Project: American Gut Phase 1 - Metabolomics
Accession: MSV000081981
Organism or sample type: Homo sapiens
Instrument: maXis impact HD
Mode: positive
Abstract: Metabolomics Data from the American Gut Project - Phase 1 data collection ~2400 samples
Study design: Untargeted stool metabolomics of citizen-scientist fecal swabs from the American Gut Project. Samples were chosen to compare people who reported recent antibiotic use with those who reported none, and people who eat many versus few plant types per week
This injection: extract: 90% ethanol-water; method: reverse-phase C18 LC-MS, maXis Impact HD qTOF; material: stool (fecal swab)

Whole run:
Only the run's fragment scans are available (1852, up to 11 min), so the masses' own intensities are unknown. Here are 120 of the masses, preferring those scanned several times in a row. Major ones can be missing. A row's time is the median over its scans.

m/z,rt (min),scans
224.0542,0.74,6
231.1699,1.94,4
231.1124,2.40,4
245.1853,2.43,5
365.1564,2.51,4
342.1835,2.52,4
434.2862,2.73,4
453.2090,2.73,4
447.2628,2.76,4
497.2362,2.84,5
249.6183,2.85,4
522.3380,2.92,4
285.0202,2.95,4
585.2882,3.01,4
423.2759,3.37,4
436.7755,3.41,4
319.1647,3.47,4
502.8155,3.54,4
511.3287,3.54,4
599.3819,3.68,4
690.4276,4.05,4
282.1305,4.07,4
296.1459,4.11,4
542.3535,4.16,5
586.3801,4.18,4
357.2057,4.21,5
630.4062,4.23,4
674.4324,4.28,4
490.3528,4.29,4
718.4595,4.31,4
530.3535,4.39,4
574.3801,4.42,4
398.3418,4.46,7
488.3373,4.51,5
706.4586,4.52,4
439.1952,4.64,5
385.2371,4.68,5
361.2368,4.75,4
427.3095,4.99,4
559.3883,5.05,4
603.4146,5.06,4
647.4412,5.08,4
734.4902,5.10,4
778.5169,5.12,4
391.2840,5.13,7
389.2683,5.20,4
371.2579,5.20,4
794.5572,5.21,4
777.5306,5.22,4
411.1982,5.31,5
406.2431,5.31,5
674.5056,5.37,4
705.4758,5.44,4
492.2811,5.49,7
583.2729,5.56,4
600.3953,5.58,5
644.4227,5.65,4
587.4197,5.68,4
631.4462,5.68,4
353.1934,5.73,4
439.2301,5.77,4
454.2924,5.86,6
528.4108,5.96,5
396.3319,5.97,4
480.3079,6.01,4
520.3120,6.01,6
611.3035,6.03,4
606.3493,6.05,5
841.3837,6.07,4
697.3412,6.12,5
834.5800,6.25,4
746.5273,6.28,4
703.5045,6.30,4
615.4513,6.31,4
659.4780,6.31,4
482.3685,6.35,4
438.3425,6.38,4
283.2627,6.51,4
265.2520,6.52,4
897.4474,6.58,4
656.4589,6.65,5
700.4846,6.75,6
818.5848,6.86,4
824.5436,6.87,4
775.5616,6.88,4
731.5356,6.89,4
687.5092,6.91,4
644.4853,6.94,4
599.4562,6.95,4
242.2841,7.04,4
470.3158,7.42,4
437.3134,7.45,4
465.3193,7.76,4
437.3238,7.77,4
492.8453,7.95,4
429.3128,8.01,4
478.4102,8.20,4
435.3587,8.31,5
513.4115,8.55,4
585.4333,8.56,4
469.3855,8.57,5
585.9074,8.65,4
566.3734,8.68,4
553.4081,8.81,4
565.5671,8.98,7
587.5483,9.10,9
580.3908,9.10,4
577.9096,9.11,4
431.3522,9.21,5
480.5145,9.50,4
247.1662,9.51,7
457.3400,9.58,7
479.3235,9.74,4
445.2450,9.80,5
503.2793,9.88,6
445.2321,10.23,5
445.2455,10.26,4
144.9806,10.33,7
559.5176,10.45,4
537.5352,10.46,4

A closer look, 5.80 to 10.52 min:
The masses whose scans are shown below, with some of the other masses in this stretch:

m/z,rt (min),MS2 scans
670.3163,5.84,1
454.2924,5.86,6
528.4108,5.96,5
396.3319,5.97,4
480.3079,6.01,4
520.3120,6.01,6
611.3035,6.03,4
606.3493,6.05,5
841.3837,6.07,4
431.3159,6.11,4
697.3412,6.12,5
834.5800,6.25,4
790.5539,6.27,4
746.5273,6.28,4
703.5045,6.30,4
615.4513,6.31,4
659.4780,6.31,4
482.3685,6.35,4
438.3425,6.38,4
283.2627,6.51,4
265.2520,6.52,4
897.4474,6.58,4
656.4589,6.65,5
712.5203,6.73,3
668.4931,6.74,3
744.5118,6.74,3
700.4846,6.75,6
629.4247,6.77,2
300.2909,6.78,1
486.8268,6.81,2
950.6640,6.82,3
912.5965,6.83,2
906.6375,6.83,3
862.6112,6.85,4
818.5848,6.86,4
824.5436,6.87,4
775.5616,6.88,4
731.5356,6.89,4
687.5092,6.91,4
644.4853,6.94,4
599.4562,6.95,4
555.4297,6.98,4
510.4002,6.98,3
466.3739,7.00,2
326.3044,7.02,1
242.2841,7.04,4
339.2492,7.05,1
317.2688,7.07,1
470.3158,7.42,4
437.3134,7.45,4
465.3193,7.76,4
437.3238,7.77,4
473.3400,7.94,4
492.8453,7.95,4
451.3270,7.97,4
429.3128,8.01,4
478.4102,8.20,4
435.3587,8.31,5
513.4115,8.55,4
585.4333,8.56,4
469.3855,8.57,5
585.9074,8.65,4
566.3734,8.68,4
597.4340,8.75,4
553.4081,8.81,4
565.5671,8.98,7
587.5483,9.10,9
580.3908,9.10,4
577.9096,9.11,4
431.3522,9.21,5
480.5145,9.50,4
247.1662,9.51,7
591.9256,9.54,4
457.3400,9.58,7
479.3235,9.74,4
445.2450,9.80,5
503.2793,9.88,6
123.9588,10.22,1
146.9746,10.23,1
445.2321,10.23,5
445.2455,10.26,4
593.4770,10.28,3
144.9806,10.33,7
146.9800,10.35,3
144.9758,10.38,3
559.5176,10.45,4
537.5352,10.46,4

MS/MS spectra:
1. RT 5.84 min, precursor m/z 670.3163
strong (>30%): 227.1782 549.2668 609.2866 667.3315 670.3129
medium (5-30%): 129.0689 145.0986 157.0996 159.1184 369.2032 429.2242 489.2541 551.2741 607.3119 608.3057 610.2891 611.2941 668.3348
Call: Low-mass fragments fit 129.0689 C10H9+. Formula: undetermined. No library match.

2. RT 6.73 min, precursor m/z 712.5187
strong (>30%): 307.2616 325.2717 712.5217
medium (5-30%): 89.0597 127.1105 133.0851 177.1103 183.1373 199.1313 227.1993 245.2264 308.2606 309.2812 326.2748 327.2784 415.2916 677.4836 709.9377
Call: Ion C36H74NO12+, likely [M+NH4]+ of C36H70O12; structure open.
Fragment ions: 89.0597 = C4H9O2+ | 127.1105 = C8H15O+ | 133.0851 = C6H13O3+ | 183.1373 = C11H19O2+ | 199.1313 = C11H19O3+ | 227.1993 = C14H27O2+ | 245.2264 = C18H29+ | 307.2616 = C20H35O2+ | 325.2717 = C20H37O3+ | 677.4836 = C36H69O11+ | 712.5217 = precursor
Structure candidates for C36H70O12 [M+NH4]+, most likely first: CCCCCCC(O)CC=CCCCCCCCC(=O)OCCOCCOCCOCCOCCOCCOCCOCCOCCO (in silico), p=16% | other, p=84%

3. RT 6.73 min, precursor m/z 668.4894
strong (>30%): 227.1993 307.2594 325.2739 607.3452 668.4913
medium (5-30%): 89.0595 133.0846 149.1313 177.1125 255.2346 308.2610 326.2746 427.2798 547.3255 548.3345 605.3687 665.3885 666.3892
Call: Low-mass fragments fit 149.1313 C11H17+, 89.0595 C4H9O2+. Formula: undetermined. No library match.

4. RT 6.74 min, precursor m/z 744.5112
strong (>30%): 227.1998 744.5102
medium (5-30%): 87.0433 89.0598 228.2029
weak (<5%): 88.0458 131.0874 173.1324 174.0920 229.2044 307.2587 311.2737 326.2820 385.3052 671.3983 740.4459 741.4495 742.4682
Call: [M+NH4]+ of C36H70O14; a weak lead is CCCCCCCCCCCC(=O)OCCOCCOCCOCCOCCOCCOCCOCCOCCOCCOCCOC(C)=O or something close to it.
Fragment ions: 87.0433 = C4H7O2+ | 89.0598 = C4H9O2+ | 227.1998 = C14H27O2+ | 744.5102 = precursor

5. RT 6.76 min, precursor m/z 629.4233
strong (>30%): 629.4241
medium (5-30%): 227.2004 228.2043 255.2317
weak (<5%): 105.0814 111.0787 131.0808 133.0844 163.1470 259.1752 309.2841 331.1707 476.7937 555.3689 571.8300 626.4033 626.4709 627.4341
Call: Best ion formula, uncertain: C34H61O10+. A better scan would help confirm this.
Fragment ions: 163.1470 = C12H19+ | 227.2004 = C14H27O2+ | 255.2317 = C16H31O2+ | 629.4241 = precursor
Structure candidates for C34H60O10 [M+H]+, most likely first: CCCCCCCCCCCC(=O)OCCOCCOCCOCCOCCOCCOCCOCCOc1ccccc1, p=10% | other, p=90%

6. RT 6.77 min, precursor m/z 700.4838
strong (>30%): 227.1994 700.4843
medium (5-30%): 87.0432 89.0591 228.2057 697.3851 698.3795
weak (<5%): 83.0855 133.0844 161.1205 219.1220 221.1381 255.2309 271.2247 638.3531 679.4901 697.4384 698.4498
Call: [M+NH4]+ of C34H66O13; a weak lead is CCCCCCCCCCCC(=O)OCCOCCOCCOCCOCCOCCOCCOCCOCCOCCOC(C)=O or something close to it. A better scan would help confirm this.
Fragment ions: 87.0432 = C4H7O2+ | 89.0591 = C4H9O2+ | 227.1994 = C14H27O2+ | 271.2247 = C16H31O3+ | 700.4843 = precursor

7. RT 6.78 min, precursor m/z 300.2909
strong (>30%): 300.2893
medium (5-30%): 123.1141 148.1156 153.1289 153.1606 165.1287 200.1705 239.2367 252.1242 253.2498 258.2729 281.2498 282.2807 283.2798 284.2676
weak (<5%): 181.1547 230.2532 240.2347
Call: Composition C18H38NO2+; not identified further. A better scan would help confirm this.

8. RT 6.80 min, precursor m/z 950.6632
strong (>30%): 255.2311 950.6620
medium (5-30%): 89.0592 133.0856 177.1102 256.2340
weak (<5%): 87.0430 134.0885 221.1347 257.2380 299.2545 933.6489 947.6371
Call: [M+NH4]+ of C46H92O18; probably CCCCCCCCCCCCCC(=O)OCCOCCOCCOCCOCCOCCOCCOCCOCCOCCOCCOCCOCCOCCOCCOCCO or a near isomer.
Fragment ions: 89.0592 = C4H9O2+ | 133.0856 = C6H13O3+ | 255.2311 = C16H31O2+ | 950.6620 = precursor

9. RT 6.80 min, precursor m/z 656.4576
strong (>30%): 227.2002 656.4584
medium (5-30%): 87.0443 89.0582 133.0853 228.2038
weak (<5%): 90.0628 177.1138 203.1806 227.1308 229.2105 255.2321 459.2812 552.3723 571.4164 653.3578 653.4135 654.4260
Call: [M+NH4]+ of C32H62O12; a weak lead is CCCCCCCCCCCC(=O)OCCOCCOCCOCCOCCOCCOCCOCCOCCOC(C)=O or something close to it. Likely class: Fatty Acyls.
Fragment ions: 87.0443 = C4H7O2+ | 133.0853 = C6H13O3+ | 227.2002 = C14H27O2+ | 255.2321 = C16H31O2+ | 656.4584 = precursor

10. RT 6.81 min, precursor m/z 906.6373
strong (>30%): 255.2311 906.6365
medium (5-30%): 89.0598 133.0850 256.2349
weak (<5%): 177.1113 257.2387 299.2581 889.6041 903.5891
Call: [M+NH4]+ of C44H88O17; probably CCCCCCCCCCCCCC(=O)OCCOCCOCCOCCOCCOCCOCCOCCOCCOCCOCCOCCOCCOCCOCCO or a near isomer. Likely class: Fatty Acyls.
Fragment ions: 89.0598 = C4H9O2+ | 133.0850 = C6H13O3+ | 255.2311 = C16H31O2+ | 906.6365 = precursor

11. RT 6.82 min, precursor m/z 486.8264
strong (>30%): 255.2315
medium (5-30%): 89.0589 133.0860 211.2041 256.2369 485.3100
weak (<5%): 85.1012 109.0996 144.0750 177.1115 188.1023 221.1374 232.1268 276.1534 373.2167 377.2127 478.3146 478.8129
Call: Low-mass fragments fit 133.0860 C6H13O3+, 89.0589 C4H9O2+. Formula: undetermined. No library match.

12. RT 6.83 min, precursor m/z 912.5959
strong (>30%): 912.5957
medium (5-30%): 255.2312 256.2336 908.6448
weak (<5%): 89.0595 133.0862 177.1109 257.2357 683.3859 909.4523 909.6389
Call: Low-mass fragments fit 133.0862 C6H13O3+, 89.0595 C4H9O2+. Formula: undetermined. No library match.

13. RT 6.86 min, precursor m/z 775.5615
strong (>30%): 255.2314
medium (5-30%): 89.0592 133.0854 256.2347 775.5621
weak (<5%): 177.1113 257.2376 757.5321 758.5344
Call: Best ion formula, uncertain: C39H81O14+. What was isolated is the M+2 isotope of that ion.

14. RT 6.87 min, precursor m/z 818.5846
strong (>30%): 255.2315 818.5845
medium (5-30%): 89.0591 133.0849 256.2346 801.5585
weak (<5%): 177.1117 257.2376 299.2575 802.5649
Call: [M+NH4]+ of C40H80O15; probably CCCCCCCCCCCCCC(=O)OCCOCCOCCOCCOCCOCCOCCOCCOCCOCCOCCOCCOCCO or a near isomer. Likely class: Fatty Acyls.
Fragment ions: 89.0591 = C4H9O2+ | 133.0849 = C6H13O3+ | 255.2315 = C16H31O2+ | 801.5585 = C40H81O15+ | 818.5845 = precursor

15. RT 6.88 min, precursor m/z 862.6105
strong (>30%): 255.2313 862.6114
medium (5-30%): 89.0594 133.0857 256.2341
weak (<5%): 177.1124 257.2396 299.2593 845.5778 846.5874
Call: [M+NH4]+ of C42H84O16; probably CCCCCCCCCCCCCC(=O)OCCOCCOCCOCCOCCOCCOCCOCCOCCOCCOCCOCCOCCOCCO or a near isomer. Likely class: Fatty Acyls.
Fragment ions: 89.0594 = C4H9O2+ | 133.0857 = C6H13O3+ | 255.2313 = C16H31O2+ | 862.6114 = precursor

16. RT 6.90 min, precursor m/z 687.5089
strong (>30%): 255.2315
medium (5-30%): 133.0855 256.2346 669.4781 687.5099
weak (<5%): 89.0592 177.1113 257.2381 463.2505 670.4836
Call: Ion C35H73O12+, likely [M+H]+ of C35H72O12; structure open. What was isolated is the M+2 isotope of that ion.

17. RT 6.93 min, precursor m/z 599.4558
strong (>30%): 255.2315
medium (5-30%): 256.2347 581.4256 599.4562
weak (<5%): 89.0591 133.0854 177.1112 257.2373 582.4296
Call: Best ion formula, uncertain: C31H65O10+. What was isolated is the M+2 isotope of that ion.

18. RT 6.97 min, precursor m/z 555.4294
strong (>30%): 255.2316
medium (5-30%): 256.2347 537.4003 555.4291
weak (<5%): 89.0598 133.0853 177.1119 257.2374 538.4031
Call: Best ion formula, uncertain: C29H61O9+. What was isolated is the M+2 isotope of that ion.

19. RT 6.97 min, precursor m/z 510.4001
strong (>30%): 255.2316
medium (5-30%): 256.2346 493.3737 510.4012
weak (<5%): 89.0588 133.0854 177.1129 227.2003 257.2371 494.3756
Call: [M+NH4]+ of C26H52O8; a weak lead is CCCCCCCCCCCCCC(=O)OCCOCCOCCOCCOCCOCCO or something close to it. Likely class: Fatty Acyls.
Fragment ions: 255.2316 = C16H31O2+ | 493.3737 = C26H53O8+ | 510.4012 = precursor

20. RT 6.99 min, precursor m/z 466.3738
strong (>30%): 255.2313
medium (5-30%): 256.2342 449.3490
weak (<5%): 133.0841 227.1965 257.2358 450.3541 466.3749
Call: [M+NH4]+ of C24H48O7; a weak lead is CCCCCCCCCCCCCC(=O)OCCOCCOCCOCCOCCO or something close to it. Likely class: Fatty Acyls.
Fragment ions: 255.2313 = C16H31O2+ | 449.3490 = C24H49O7+ | 466.3749 = precursor

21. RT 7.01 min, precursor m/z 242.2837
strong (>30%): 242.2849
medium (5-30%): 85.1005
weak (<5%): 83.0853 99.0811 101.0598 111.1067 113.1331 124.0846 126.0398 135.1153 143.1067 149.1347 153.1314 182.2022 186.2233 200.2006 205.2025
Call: Composition C16H36N+; not identified further.

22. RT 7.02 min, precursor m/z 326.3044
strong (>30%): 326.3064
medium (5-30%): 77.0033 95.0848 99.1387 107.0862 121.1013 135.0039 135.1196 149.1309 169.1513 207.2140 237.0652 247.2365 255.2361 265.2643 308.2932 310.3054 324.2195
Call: Composition C20H40NO2+; not identified further.

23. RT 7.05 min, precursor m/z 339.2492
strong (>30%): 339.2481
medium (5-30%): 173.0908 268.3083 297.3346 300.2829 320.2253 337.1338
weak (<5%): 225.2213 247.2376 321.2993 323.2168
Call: Best ion formula, uncertain: C18H36NaO4+. A better scan would help confirm this.

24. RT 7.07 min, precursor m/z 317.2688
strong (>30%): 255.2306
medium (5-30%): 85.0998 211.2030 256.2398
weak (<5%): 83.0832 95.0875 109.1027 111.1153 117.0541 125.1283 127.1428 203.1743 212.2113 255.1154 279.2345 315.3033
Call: [M+H]+ of C18H36O4; a weak lead is 2-(2-hydroxyethoxy)ethyl tetradecanoate, CCCCCCCCCCCCCC(=O)OCCOCCO or something close to it. Likely class: Fatty Acyls. A better scan would help confirm this.
Fragment ions: 255.2306 = C16H31O2+

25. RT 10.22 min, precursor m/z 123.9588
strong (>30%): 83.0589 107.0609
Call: Likely inorganic or metal-containing ion. A better scan would help confirm this.

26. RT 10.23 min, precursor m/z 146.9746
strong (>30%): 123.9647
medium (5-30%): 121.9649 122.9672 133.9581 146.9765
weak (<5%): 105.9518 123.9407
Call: Likely inorganic or metal-containing ion.

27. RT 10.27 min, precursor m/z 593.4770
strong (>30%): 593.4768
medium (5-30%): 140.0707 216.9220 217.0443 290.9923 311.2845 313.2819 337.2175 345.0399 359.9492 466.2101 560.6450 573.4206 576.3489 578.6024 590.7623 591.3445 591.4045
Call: Best ion formula, uncertain: C36H65O6+. A better scan would help confirm this.

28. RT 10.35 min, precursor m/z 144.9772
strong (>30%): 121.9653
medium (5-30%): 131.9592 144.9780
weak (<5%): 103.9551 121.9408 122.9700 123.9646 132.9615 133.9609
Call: Likely inorganic or metal-containing ion.

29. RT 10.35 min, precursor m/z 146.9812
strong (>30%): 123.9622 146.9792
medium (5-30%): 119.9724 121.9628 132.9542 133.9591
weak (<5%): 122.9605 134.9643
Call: Likely inorganic or metal-containing ion.

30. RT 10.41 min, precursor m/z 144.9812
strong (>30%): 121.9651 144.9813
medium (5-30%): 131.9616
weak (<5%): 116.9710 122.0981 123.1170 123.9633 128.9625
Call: Likely inorganic or metal-containing ion.

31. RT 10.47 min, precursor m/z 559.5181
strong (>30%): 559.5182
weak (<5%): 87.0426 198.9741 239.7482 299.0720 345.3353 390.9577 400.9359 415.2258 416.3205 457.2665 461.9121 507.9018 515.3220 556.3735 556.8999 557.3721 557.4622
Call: Best ion formula, uncertain: C34H68N2NaO2+. Another ion of the same compound would help confirm this.

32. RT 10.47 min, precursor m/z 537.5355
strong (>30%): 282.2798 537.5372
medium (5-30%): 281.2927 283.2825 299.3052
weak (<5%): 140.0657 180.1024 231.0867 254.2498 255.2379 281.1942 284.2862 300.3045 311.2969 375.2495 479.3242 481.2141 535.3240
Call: Ion C34H69N2O2+, likely [M+H]+ of C34H68N2O2; structure open. A better scan would help confirm this.
Fragment ions: 282.2798 = C18H36NO+ | 299.3052 = C18H39N2O+ | 537.5372 = precursor
Structure candidates for C34H68N2O2 [M+H]+, most likely first: N-[2-(hexadecanoylamino)ethyl]hexadecanamide, CCCCCCCCCCCCCCCC(=O)NCCNC(=O)CCCCCCCCCCCCCCC, p=45% | other, p=55%

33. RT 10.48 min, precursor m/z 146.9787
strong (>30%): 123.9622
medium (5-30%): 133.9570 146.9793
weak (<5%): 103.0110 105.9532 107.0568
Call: Likely inorganic or metal-containing ion.

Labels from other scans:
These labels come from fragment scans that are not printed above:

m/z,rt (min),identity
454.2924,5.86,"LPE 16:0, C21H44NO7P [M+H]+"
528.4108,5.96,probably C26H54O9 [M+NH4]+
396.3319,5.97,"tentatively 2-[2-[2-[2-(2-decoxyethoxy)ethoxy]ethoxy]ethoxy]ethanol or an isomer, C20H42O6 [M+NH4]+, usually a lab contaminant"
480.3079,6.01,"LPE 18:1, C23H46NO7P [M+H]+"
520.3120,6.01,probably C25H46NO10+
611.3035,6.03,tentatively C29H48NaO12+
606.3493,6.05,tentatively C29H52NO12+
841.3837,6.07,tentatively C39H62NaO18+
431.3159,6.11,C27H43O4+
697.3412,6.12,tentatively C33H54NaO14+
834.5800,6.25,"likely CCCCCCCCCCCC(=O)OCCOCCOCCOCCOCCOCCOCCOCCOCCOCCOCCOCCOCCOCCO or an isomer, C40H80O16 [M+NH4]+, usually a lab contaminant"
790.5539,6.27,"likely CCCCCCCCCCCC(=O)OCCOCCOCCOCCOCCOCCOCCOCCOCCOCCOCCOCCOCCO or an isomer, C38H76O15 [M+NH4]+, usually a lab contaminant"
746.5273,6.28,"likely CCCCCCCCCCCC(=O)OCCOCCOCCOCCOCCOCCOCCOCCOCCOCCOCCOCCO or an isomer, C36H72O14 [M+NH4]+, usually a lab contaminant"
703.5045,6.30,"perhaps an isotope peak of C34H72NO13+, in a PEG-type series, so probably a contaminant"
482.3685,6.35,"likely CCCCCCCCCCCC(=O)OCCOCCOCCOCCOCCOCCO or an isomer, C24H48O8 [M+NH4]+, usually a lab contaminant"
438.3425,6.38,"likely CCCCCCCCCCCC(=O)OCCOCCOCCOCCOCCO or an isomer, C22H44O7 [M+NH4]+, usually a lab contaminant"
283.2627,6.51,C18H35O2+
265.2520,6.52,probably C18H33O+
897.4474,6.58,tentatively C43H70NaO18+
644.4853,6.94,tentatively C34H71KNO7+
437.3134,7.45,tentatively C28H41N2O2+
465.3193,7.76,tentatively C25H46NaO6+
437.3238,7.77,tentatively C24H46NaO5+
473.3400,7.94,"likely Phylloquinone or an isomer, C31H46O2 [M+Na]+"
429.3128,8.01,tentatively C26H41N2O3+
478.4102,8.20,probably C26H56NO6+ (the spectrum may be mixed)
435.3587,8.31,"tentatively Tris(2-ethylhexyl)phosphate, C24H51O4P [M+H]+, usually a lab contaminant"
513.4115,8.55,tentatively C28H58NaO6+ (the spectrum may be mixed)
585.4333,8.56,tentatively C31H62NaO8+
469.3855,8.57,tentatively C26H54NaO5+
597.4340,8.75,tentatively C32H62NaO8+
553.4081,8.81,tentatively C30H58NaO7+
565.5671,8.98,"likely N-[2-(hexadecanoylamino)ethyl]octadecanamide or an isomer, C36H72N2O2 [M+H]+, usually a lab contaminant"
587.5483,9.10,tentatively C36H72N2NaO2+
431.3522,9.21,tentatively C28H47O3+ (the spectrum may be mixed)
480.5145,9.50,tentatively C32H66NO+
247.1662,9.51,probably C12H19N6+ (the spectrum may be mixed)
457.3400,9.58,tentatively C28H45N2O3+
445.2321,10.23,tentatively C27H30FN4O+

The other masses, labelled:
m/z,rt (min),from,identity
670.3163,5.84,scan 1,unknown
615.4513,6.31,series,"likely a PEG-type polymer or detergent, one of a series with steps of C2H4O"
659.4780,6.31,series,"likely a PEG-type polymer or detergent, one of a series with steps of C2H4O"
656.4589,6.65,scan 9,"tentatively CCCCCCCCCCCC(=O)OCCOCCOCCOCCOCCOCCOCCOCCOCCOC(C)=O or an isomer, C32H62O12 [M+NH4]+, usually a lab contaminant"
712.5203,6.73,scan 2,probably C36H70O12 [M+NH4]+
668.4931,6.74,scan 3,unknown
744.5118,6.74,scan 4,"tentatively CCCCCCCCCCCC(=O)OCCOCCOCCOCCOCCOCCOCCOCCOCCOCCOCCOC(C)=O or an isomer, C36H70O14 [M+NH4]+, usually a lab contaminant"
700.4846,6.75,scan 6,"tentatively CCCCCCCCCCCC(=O)OCCOCCOCCOCCOCCOCCOCCOCCOCCOCCOC(C)=O or an isomer, C34H66O13 [M+NH4]+, usually a lab contaminant"
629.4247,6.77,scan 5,tentatively C34H61O10+
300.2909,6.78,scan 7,probably C18H38NO2+
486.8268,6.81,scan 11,unknown
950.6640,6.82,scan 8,"likely CCCCCCCCCCCCCC(=O)OCCOCCOCCOCCOCCOCCOCCOCCOCCOCCOCCOCCOCCOCCOCCOCCO or an isomer, C46H92O18 [M+NH4]+, usually a lab contaminant"
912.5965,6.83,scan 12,unknown
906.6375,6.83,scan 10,"likely CCCCCCCCCCCCCC(=O)OCCOCCOCCOCCOCCOCCOCCOCCOCCOCCOCCOCCOCCOCCOCCO or an isomer, C44H88O17 [M+NH4]+, usually a lab contaminant"
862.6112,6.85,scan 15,"likely CCCCCCCCCCCCCC(=O)OCCOCCOCCOCCOCCOCCOCCOCCOCCOCCOCCOCCOCCOCCO or an isomer, C42H84O16 [M+NH4]+, usually a lab contaminant"
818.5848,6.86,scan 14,"likely CCCCCCCCCCCCCC(=O)OCCOCCOCCOCCOCCOCCOCCOCCOCCOCCOCCOCCOCCO or an isomer, C40H80O15 [M+NH4]+, usually a lab contaminant"
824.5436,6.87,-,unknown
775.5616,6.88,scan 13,perhaps an isotope peak of C39H81O14+
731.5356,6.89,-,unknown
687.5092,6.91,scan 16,perhaps an isotope peak of C35H73O12+
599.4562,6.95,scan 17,perhaps an isotope peak of C31H65O10+
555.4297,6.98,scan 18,perhaps an isotope peak of C29H61O9+
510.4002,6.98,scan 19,"tentatively CCCCCCCCCCCCCC(=O)OCCOCCOCCOCCOCCOCCO or an isomer, C26H52O8 [M+NH4]+, usually a lab contaminant"
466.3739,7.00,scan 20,"tentatively CCCCCCCCCCCCCC(=O)OCCOCCOCCOCCOCCO or an isomer, C24H48O7 [M+NH4]+, usually a lab contaminant"
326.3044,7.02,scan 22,probably C20H40NO2+
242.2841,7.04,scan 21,probably C16H36N+
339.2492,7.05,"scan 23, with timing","probably [M+Na]+ of the molecule that gives 317.2688 (tentatively 2-(2-hydroxyethoxy)ethyl tetradecanoate or an isomer), usually a lab contaminant"
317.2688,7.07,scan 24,"tentatively 2-(2-hydroxyethoxy)ethyl tetradecanoate or an isomer, C18H36O4 [M+H]+, usually a lab contaminant"
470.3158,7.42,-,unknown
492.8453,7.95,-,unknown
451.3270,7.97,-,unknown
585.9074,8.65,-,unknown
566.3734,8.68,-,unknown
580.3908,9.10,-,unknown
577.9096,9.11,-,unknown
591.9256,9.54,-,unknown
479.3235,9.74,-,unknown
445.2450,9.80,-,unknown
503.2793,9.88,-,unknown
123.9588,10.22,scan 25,probably an inorganic or metal-containing ion
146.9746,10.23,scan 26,probably an inorganic or metal-containing ion
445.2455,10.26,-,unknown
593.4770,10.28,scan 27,tentatively C36H65O6+
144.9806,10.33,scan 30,probably an inorganic or metal-containing ion
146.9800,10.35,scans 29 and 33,probably an inorganic or metal-containing ion
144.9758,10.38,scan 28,probably an inorganic or metal-containing ion
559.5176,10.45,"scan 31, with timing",probably [M+Na]+ of the molecule that gives 537.5352 (C34H68N2O2)
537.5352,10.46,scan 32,probably C34H68N2O2 [M+H]+

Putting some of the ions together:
- At 7.07 min, 2 masses probably come from one molecule, tentatively 2-(2-hydroxyethoxy)ethyl tetradecanoate or an isomer (C18H36O4), usually a lab contaminant: 317.2688 [M+H]+ and 339.2492 [M+Na]+.
- At 10.46 min, 2 masses probably come from one molecule, C34H68N2O2: 537.5352 [M+H]+ and 559.5176 [M+Na]+.